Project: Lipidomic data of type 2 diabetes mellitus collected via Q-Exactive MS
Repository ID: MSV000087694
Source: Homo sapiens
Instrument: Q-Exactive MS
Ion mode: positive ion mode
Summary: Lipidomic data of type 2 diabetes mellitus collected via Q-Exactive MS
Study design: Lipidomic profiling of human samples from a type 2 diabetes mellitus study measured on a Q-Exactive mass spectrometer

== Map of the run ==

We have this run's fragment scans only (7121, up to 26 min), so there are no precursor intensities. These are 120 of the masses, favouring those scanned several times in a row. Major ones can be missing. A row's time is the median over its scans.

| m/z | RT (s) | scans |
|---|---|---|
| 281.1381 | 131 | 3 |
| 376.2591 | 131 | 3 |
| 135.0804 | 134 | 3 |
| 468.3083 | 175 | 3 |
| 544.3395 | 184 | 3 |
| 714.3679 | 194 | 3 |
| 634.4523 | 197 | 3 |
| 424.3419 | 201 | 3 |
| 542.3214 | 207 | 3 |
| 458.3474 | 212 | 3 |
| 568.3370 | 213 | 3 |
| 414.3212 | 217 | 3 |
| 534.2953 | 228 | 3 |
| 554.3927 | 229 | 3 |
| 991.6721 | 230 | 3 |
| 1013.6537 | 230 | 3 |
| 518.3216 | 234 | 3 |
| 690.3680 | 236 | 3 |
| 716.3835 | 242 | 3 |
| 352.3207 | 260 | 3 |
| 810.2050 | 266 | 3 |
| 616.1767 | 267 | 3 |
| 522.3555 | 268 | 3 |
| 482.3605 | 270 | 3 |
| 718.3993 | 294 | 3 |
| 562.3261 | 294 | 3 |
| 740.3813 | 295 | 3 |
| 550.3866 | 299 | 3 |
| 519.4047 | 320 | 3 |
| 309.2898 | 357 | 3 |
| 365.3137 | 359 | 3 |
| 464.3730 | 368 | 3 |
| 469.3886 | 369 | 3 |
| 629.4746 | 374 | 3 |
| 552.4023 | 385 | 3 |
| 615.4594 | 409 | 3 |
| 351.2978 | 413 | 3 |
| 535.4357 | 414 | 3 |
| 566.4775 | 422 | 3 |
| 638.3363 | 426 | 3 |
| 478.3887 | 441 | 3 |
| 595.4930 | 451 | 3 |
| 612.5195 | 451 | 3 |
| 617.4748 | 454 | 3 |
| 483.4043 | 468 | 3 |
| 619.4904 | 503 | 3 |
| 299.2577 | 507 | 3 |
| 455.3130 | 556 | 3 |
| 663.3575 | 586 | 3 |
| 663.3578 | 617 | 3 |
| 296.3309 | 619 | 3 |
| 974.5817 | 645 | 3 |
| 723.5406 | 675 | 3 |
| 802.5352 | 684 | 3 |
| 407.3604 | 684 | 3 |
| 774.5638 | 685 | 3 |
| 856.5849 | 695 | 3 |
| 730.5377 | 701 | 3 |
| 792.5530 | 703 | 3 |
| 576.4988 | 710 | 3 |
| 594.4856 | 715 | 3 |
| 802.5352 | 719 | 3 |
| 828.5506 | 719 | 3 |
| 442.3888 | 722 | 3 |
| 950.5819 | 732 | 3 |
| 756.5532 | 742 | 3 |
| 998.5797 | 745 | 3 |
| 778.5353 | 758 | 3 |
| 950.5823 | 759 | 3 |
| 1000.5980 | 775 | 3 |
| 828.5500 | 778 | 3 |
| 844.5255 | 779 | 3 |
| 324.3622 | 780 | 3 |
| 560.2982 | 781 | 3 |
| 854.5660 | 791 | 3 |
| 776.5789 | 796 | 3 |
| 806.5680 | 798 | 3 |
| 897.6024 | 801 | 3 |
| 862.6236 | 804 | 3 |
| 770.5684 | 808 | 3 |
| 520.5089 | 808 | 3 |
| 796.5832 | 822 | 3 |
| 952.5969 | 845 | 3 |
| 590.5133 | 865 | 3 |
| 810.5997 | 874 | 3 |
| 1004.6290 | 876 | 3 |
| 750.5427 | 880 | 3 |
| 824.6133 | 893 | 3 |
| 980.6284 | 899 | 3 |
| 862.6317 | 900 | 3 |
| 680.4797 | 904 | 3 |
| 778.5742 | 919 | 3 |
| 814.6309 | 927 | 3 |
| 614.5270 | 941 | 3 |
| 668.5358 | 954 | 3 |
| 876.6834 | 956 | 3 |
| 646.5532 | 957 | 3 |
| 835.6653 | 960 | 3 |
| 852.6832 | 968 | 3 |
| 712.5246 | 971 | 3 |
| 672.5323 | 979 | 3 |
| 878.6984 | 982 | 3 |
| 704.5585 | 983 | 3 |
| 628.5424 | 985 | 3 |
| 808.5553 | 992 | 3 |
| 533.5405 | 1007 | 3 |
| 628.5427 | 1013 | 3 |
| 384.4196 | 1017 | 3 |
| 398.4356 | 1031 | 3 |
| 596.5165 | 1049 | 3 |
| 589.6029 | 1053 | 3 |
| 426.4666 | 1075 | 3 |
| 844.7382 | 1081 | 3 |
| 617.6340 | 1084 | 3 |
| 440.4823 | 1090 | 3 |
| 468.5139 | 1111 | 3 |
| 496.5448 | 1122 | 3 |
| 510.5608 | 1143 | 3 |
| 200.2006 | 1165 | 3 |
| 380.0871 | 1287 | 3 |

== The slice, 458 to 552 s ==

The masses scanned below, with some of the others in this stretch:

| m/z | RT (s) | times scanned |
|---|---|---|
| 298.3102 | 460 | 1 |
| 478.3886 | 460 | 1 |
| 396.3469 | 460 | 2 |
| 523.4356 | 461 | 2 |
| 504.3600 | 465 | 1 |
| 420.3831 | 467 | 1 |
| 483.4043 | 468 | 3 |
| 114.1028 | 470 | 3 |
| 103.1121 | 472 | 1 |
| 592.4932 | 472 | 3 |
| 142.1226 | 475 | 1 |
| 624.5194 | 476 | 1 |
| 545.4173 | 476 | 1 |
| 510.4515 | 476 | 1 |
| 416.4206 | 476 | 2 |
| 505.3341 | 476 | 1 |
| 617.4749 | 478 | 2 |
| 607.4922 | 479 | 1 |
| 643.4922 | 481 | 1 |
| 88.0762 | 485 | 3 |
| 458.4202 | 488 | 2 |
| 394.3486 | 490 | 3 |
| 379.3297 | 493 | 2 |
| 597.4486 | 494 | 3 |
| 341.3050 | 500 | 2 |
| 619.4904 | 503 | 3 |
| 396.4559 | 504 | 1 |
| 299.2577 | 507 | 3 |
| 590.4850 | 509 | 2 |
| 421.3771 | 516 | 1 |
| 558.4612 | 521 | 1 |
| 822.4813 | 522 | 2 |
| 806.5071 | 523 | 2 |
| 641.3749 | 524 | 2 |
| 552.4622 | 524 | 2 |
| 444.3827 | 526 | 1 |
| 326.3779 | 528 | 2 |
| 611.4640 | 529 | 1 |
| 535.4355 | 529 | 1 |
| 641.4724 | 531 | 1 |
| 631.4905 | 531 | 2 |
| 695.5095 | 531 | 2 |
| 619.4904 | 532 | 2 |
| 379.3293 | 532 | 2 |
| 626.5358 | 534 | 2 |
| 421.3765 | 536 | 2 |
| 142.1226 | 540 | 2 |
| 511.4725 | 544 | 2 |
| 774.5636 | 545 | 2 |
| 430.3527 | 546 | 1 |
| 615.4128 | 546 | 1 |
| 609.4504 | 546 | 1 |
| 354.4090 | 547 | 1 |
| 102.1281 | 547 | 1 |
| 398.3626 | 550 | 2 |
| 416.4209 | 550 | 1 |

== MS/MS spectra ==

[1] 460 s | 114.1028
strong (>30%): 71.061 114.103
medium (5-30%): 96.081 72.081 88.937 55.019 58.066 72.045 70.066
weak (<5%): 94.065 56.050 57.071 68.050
Assigned ions: 72.081 C4H10N+, 71.061 C3H7N2+, 58.066 C3H8N+. Likely formula C5H11N3 ([M+H]+, ion C5H12N3+). Confidence 0.73.

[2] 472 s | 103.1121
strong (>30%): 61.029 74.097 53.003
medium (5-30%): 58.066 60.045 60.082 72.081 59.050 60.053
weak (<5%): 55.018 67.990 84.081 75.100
By mass alone: 74.097 C4H12N+, 72.081 C4H10N+, 59.050 C3H7O+. No confident formula. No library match.

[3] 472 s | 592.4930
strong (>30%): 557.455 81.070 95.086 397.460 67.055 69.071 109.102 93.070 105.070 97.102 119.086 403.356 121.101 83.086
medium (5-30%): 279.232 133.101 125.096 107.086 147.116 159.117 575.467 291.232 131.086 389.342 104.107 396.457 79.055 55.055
Ion formula C36H66NO5+; adduct and structure open. This scan alone may not settle the call. Confidence 0.91.

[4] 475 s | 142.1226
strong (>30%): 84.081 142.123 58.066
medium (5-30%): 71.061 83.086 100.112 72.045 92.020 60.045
Assigned ions: 84.081 C5H10N+, 58.066 C3H8N+. Likely formula C8H15NO ([M+H]+, ion C8H16NO+). Confidence 0.71.

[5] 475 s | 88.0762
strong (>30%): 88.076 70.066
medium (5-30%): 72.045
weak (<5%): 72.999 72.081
Losses from the precursor: H2O to 70.066. Likely formula C4H9NO ([M+H]+, ion C4H10NO+). Confidence 0.83.

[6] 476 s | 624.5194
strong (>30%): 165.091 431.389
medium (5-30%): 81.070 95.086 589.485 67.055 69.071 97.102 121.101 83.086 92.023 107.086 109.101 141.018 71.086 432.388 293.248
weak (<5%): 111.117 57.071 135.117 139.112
Losses from the precursor: H2O + NH3 to 589.485. Peaks explained: 431.389 C29H51O2+, 165.091 C10H13O2+, 95.086 C7H11+, 81.070 C6H9+. Tentative composition C37H70NO6+. Confidence 0.52.

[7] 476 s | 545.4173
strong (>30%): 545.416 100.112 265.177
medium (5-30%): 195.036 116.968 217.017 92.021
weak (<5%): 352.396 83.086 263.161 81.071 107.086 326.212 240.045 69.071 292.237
By mass alone: 107.086 C8H11+, 100.112 C6H14N+, 83.086 C6H11+, 81.071 C6H9+. No confident formula. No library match.

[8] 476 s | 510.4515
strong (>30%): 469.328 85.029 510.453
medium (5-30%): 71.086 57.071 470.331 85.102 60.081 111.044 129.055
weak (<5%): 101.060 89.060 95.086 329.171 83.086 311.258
By mass alone: 129.055 C6H9O3+, 111.044 C6H7O2+, 85.102 C6H13+, 85.029 C4H5O2+, 71.086 C5H11+. Commonly read as 85.029 (the acylcarnitine marker), though other structures fit. No confident formula. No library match.

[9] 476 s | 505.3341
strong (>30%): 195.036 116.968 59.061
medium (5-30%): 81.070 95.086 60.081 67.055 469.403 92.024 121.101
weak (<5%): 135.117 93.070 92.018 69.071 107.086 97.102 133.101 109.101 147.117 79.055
By mass alone: 95.086 C7H11+, 92.024 C4H2N3+, 81.070 C6H9+, 67.055 C5H7+, 60.081 C3H10N+. No confident formula. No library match.

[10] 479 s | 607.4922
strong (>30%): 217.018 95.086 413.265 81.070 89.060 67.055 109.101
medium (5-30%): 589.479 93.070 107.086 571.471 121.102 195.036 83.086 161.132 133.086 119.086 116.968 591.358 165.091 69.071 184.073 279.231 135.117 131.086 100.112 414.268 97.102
Fragments: 95.086 C7H11+, 81.070 C6H9+, 67.055 C5H7+. Tentative composition C37H67O6+. Confidence 0.51.

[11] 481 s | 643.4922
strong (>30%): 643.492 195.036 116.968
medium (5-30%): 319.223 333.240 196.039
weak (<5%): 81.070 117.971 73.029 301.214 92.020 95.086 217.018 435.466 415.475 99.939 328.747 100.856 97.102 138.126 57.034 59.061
By mass alone: 81.070 C6H9+, 73.029 C3H5O2+. No confident formula. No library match.

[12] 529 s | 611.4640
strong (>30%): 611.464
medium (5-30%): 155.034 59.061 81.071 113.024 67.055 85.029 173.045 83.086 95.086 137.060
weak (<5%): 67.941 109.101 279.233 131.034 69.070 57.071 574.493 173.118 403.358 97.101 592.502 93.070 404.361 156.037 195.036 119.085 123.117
By mass alone: 173.045 C7H9O5+, 113.024 C5H5O3+, 85.029 C4H5O2+, 81.071 C6H9+, 67.055 C5H7+. No confident formula. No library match.

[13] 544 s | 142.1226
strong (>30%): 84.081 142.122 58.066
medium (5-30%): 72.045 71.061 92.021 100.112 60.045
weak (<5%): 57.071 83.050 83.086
Assigned product ions: 100.112 C6H14N+, 84.081 C5H10N+, 72.045 C3H6NO+, 60.045 C2H6NO+, 58.066 C3H8N+, 57.071 C4H9+. Likely formula C8H15NO ([M+H]+, ion C8H16NO+). Confidence 0.72.

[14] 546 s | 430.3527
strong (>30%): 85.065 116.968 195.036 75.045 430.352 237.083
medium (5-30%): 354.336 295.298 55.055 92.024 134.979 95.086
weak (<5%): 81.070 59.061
By mass alone: 95.086 C7H11+, 85.065 C5H9O+, 75.045 C3H7O2+, 55.055 C4H7+. No confident formula. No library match.

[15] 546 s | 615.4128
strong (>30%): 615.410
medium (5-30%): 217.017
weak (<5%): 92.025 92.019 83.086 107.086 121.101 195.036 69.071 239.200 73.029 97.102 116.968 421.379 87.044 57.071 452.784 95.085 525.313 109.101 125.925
By mass alone: 107.086 C8H11+, 92.025 C4H2N3+, 83.086 C6H11+, 73.029 C3H5O2+, 69.071 C5H9+. No confident formula. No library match.

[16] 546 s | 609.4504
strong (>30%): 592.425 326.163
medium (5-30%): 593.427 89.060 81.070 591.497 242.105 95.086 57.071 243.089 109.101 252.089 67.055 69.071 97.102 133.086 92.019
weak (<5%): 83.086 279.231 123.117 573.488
Losses from the precursor: NH3 to 592.425. By mass alone: 109.101 C8H13+, 95.086 C7H11+, 89.060 C4H9O2+, 81.070 C6H9+, 67.055 C5H7+. Commonly read as 89.060 (polyethylene glycol unit), though other structures fit. No confident formula. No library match.

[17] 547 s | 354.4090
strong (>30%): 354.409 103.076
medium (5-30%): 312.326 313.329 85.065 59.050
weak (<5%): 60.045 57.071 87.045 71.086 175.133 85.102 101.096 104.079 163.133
By mass alone: 103.076 C5H11O2+, 87.045 C4H7O2+, 85.065 C5H9O+, 71.086 C5H11+. No confident formula. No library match.

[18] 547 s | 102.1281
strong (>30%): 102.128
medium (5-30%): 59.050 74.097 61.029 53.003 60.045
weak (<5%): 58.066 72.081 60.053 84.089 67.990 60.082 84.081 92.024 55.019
Losses from the precursor: C2H4 to 74.097. Assigned product ions: 74.097 C4H12N+, 58.066 C3H8N+. Tentative composition C6H16N+.

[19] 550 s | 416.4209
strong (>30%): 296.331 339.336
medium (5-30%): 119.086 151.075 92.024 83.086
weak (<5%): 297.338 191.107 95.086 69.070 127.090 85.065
By mass alone: 119.086 C9H11+, 92.024 C4H2N3+, 83.086 C6H11+. No confident formula. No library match.

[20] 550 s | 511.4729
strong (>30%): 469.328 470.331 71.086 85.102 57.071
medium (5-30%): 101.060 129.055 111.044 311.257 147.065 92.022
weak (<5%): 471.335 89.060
Fragments: 85.102 C6H13+, 71.086 C5H11+, 57.071 C4H9+. Ion formula C32H63O4+; adduct and structure open. Confidence 0.99. Class: Fatty Acyls.

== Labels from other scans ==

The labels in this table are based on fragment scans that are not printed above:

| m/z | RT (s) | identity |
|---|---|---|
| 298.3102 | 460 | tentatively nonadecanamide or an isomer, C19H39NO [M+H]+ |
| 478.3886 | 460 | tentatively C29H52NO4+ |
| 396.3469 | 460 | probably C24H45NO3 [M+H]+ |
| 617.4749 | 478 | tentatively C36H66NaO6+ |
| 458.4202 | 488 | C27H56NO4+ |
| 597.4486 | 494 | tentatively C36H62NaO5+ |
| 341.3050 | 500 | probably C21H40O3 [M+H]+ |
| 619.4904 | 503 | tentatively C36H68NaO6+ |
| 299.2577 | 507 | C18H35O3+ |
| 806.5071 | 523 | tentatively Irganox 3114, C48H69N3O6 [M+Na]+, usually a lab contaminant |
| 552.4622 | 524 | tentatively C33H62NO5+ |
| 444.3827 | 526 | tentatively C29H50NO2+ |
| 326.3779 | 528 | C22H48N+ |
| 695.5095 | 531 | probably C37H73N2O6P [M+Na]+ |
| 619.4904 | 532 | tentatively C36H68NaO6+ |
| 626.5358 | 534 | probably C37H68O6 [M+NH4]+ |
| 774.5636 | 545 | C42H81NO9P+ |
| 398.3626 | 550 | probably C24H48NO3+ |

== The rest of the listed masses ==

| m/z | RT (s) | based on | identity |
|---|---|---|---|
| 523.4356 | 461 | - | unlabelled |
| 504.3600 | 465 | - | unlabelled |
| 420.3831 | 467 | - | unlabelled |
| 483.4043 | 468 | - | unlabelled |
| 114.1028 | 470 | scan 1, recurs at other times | probably C5H11N3 [M+H]+ (perhaps background, or a peak's tail) |
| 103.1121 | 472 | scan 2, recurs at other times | unlabelled (perhaps background, or a peak's tail) |
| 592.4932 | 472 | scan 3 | probably C36H66NO5+ |
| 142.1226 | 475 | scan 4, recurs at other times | probably C8H15NO [M+H]+ (perhaps background, or a peak's tail) |
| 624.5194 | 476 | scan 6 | tentatively C37H70NO6+ |
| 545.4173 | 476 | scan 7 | unlabelled |
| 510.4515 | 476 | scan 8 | unlabelled |
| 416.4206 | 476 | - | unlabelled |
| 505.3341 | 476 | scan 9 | unlabelled |
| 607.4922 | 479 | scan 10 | tentatively C37H67O6+ |
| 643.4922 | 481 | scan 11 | unlabelled |
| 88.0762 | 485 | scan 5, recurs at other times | probably C4H9NO [M+H]+ (perhaps background, or a peak's tail) |
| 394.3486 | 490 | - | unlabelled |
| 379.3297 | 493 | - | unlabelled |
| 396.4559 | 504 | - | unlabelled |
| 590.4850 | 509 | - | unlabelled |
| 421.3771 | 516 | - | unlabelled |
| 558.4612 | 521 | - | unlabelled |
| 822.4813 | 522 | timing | probably [M+K]+ of the molecule that gives 806.5071 (tentatively Irganox 3114), usually a lab contaminant |
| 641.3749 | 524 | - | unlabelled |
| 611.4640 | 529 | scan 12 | unlabelled |
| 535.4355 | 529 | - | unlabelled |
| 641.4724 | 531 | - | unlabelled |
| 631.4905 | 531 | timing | probably [M+Na]+ of the molecule that gives 626.5358 (C37H68O6) |
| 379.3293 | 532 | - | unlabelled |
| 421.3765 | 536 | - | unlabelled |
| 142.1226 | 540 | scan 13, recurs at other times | probably C8H15NO [M+H]+ (perhaps background, or a peak's tail) |
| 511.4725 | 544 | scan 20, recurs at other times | C32H63O4+ (perhaps background, or a peak's tail) |
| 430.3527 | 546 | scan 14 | unlabelled |
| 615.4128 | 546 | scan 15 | unlabelled |
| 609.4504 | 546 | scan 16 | unlabelled |
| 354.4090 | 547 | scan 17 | unlabelled |
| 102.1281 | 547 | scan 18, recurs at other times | tentatively C6H16N+ (perhaps background, or a peak's tail) |
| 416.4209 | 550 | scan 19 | unlabelled |

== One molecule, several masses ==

- At 523 s, 2 masses probably come from one molecule, tentatively Irganox 3114 (C48H69N3O6), usually a lab contaminant: 806.5071 [M+Na]+ and 822.4813 [M+K]+.
- At 534 s, 2 masses probably come from one molecule, C37H68O6: 626.5358 [M+NH4]+ and 631.4905 [M+Na]+.